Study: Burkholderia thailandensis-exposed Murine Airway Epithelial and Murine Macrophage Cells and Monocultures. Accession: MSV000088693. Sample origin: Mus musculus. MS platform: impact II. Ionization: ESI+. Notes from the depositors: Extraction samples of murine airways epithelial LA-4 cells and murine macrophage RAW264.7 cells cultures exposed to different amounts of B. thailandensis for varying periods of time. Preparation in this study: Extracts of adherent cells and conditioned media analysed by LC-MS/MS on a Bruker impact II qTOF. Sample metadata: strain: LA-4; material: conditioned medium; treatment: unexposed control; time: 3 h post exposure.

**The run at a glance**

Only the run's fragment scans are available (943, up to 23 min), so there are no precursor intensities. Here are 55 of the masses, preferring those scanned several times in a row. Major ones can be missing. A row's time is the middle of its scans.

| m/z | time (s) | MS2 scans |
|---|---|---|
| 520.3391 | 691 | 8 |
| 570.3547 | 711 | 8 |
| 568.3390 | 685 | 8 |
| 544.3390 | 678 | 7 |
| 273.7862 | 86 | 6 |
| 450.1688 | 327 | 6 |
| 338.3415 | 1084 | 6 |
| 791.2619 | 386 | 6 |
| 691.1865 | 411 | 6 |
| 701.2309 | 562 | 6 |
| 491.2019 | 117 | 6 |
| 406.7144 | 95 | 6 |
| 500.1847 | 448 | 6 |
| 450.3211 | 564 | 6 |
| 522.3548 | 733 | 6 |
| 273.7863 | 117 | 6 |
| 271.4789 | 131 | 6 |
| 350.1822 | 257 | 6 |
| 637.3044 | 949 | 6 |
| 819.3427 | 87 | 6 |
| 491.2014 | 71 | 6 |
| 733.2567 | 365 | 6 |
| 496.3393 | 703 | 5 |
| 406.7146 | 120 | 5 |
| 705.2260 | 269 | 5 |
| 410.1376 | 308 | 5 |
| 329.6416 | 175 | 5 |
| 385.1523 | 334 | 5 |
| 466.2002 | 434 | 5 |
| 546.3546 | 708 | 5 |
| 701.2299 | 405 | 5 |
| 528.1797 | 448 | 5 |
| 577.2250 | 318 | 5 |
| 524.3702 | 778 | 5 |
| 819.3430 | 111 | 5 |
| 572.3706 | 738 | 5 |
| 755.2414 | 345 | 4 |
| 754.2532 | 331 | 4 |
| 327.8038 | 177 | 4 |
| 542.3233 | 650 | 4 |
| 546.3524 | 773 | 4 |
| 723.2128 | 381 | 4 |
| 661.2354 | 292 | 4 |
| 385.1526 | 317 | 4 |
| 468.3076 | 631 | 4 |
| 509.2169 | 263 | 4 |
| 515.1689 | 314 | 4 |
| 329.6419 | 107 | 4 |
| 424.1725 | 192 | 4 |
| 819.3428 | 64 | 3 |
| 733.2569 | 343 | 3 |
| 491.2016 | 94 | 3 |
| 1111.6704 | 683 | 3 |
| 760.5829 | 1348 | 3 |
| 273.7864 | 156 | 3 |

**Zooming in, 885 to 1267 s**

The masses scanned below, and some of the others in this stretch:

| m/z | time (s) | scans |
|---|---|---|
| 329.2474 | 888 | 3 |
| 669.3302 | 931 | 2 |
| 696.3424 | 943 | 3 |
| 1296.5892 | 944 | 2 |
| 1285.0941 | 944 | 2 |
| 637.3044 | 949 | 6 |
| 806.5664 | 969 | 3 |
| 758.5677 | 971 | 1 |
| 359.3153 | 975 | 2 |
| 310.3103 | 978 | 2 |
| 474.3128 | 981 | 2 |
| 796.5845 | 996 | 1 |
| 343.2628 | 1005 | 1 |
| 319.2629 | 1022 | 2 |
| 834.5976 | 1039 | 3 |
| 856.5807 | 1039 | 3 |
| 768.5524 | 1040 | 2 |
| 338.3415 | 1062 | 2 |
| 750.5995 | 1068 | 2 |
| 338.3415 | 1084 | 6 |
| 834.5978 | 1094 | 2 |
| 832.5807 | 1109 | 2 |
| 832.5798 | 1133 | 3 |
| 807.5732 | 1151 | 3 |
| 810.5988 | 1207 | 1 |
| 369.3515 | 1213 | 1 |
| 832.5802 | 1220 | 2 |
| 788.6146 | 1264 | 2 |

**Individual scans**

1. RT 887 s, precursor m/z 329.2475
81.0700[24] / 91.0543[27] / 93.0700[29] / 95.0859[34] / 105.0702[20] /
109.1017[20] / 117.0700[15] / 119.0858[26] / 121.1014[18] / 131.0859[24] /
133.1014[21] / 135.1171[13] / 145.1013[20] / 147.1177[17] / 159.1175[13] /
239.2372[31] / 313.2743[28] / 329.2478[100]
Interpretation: The ion is C22H33O2+. Estimated probability 1.00.
Peak formulas, by exact mass: 81.0700 C6H9+; 91.0543 C7H7+; 93.0700 C7H9+; 95.0859 C7H11+; 105.0702 C8H9+; 109.1017 C8H13+; 117.0700 C9H9+; 119.0858 C9H11+; 121.1014 C9H13+; 131.0859 C10H11+; 133.1014 C10H13+; 135.1171 C10H15+; 145.1013 C11H13+; 147.1177 C11H15+; 159.1175 C12H15+; 329.2478 precursor

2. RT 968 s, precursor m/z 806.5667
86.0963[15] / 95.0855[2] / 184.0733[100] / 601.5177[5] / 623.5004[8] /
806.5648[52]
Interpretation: Fragments are those of a phosphatidylcholine. Mass fits PC 38:6, C46H80NO8P, as [M+H]+.
Peak formulas, by exact mass: 86.0963 C5H12N+; 184.0733 C5H15NO4P+; 601.5177 C39H69O4+; 623.5004 C34H72O7P+; 806.5648 precursor

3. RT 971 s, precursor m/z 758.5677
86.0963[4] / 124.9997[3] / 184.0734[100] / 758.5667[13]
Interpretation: [M+H]+ of PC 34:2, C42H80NO8P. Estimated probability 0.99.
Peak formulas, by exact mass: 86.0963 C5H12N+; 184.0734 C5H15NO4P+; 758.5667 precursor

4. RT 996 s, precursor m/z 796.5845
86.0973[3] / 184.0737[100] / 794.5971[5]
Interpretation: Ion C45H83NO8P+, likely [M+H]+ of C45H82NO8P; structure open. Estimated probability 0.95. Class: Glycerophospholipids.
Peak formulas, by exact mass: 184.0737 C5H15NO4P+

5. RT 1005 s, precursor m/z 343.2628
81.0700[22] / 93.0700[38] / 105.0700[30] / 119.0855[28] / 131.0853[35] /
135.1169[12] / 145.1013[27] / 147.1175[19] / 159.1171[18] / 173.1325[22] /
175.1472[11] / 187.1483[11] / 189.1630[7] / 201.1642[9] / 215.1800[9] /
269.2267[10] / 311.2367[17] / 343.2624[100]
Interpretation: The ion is C23H35O2+. Estimated probability 0.99.
Peak formulas, by exact mass: 81.0700 C6H9+; 93.0700 C7H9+; 105.0700 C8H9+; 119.0855 C9H11+; 131.0853 C10H11+; 135.1169 C10H15+; 145.1013 C11H13+; 147.1175 C11H15+; 159.1171 C12H15+; 173.1325 C13H17+; 187.1483 C14H19+; 189.1630 C14H21+; 201.1642 C15H21+; 215.1800 C16H23+; 269.2267 C20H29+ loss of C3H6O2; 311.2367 C22H31O+ loss of CH4O; 343.2624 precursor

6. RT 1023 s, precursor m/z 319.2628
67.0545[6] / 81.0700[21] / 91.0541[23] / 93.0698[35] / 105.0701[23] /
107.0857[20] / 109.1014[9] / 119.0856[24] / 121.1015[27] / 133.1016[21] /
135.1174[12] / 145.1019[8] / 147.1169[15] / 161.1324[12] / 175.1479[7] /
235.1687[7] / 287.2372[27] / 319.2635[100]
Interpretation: The ion is C21H35O2+. Estimated probability 1.00.
Peak formulas, by exact mass: 67.0545 C5H7+; 81.0700 C6H9+; 91.0541 C7H7+; 93.0698 C7H9+; 105.0701 C8H9+; 107.0857 C8H11+; 109.1014 C8H13+; 119.0856 C9H11+; 121.1015 C9H13+; 133.1016 C10H13+; 135.1174 C10H15+; 145.1019 C11H13+; 147.1169 C11H15+; 161.1324 C12H17+; 175.1479 C13H19+; 235.1687 C15H23O2+ loss of C6H12; 287.2372 C20H31O+ loss of CH4O; 319.2635 precursor

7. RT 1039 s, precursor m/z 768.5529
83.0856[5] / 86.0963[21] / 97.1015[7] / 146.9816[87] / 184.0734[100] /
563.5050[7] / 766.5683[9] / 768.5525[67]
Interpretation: Ion formula probably C43H79NO8P+.
Peak formulas, by exact mass: 83.0856 C6H11+; 86.0963 C5H12N+; 97.1015 C7H13+; 184.0734 C5H15NO4P+; 563.5050 C36H67O4+; 768.5525 precursor

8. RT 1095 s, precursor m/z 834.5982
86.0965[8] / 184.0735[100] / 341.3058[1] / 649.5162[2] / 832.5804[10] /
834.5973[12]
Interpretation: Level 3: PC 40:6 | C48H84NO8P | [M+H]+. Only the total of carbons and double bonds is known.
Peak formulas, by exact mass: 86.0965 C5H12N+; 184.0735 C5H15NO4P+; 834.5973 precursor

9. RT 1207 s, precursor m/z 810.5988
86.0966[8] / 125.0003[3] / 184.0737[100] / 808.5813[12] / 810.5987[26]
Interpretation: Ion C46H85NO8P+, likely [M+H]+ of C46H84NO8P; structure open. Estimated probability 1.00. Class: Glycerophospholipids.
Peak formulas, by exact mass: 86.0966 C5H12N+; 184.0737 C5H15NO4P+; 810.5987 precursor

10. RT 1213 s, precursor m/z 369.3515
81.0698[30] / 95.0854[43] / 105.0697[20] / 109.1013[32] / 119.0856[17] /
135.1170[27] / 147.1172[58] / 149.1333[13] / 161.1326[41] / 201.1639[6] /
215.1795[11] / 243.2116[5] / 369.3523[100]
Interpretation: The ion is C27H45+. Estimated probability 1.00. Class: Steroids and steroid derivatives.
Peak formulas, by exact mass: 81.0698 C6H9+; 95.0854 C7H11+; 105.0697 C8H9+; 109.1013 C8H13+; 119.0856 C9H11+; 135.1170 C10H15+; 147.1172 C11H15+; 149.1333 C11H17+; 161.1326 C12H17+; 201.1639 C15H21+; 215.1795 C16H23+; 243.2116 C18H27+; 369.3523 precursor

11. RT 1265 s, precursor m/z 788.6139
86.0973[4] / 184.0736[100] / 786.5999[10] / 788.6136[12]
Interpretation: Ion C44H87NO8P+, likely [M+H]+ of C44H86NO8P; structure open. Estimated probability 0.95. Class: Glycerophospholipids.
Peak formulas, by exact mass: 184.0736 C5H15NO4P+; 788.6136 precursor

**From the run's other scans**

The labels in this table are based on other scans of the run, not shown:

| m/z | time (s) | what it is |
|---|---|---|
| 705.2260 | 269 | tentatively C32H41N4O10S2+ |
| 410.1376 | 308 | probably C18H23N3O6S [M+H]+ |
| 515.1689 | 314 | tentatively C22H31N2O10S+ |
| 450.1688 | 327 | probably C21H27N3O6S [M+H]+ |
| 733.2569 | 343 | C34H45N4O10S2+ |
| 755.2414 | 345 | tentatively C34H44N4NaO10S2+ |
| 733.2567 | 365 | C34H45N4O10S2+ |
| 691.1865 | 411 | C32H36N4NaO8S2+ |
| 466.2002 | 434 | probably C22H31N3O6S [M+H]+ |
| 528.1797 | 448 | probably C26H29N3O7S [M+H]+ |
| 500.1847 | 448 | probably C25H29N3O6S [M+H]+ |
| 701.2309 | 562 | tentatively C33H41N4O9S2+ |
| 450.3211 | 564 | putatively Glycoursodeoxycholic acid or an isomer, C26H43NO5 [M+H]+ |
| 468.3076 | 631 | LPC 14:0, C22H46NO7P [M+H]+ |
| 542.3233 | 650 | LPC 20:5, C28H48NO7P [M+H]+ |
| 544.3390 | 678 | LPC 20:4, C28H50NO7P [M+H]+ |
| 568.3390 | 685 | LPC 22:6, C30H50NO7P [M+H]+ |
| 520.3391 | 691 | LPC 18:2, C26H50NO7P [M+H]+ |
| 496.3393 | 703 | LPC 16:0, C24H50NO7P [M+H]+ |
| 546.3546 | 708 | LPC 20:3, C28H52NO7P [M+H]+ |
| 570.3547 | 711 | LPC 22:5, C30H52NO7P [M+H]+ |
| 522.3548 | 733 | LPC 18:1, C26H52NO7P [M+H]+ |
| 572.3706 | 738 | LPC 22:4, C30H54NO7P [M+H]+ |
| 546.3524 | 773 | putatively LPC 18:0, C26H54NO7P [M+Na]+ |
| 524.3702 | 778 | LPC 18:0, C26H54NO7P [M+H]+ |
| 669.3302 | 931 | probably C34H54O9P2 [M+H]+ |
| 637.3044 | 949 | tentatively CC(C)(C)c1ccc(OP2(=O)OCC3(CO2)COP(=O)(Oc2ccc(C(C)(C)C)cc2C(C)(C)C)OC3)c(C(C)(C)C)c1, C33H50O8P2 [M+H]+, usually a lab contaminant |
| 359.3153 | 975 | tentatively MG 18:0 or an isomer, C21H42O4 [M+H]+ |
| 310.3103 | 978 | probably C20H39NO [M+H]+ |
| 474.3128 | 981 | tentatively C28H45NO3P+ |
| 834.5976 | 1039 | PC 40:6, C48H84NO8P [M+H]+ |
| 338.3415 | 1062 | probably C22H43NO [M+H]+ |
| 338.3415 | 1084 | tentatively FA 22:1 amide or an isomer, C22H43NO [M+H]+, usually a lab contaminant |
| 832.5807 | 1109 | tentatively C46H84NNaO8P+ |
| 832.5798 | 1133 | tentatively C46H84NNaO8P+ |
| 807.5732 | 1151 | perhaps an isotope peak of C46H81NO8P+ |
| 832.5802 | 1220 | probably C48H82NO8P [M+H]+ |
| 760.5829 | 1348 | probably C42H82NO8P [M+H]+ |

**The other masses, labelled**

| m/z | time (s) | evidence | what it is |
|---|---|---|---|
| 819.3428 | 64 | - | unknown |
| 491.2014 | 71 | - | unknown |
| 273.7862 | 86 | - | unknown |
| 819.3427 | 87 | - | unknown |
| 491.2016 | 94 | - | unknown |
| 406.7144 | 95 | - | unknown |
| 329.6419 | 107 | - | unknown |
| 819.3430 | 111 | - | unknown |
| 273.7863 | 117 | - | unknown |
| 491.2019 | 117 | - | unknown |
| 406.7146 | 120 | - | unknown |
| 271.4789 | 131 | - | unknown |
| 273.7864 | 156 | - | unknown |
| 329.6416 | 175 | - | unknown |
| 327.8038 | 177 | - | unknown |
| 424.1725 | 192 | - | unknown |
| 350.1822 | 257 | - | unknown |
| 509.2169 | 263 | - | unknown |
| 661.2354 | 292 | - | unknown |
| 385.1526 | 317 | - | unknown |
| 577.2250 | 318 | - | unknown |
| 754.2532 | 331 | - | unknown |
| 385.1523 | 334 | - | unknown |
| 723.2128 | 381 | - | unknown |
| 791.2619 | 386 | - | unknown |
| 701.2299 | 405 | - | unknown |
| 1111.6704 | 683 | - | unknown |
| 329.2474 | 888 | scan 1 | C22H33O2+ |
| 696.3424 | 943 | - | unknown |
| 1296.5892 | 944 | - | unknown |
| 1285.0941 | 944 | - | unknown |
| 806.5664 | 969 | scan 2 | PC 38:6, C46H80NO8P [M+H]+ |
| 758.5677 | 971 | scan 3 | PC 34:2, C42H80NO8P [M+H]+ |
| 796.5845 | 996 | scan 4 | probably C45H82NO8P [M+H]+ |
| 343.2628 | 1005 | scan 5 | C23H35O2+ |
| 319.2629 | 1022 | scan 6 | C21H35O2+ |
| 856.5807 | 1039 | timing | probably [M+Na]+ of the molecule that gives 834.5976 (PC 40:6) |
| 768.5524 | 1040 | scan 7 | tentatively C43H79NO8P+ |
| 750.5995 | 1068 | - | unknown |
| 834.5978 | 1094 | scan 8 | PC 40:6, C48H84NO8P [M+H]+ |
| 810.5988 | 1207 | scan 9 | probably C46H84NO8P [M+H]+ |
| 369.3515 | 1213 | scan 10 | C27H45+ |
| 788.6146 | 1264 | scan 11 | probably C44H86NO8P [M+H]+ |

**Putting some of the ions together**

- At 1039 s, 2 masses probably come from one molecule, PC 40:6 (C48H84NO8P): 834.5976 [M+H]+ and 856.5807 [M+Na]+.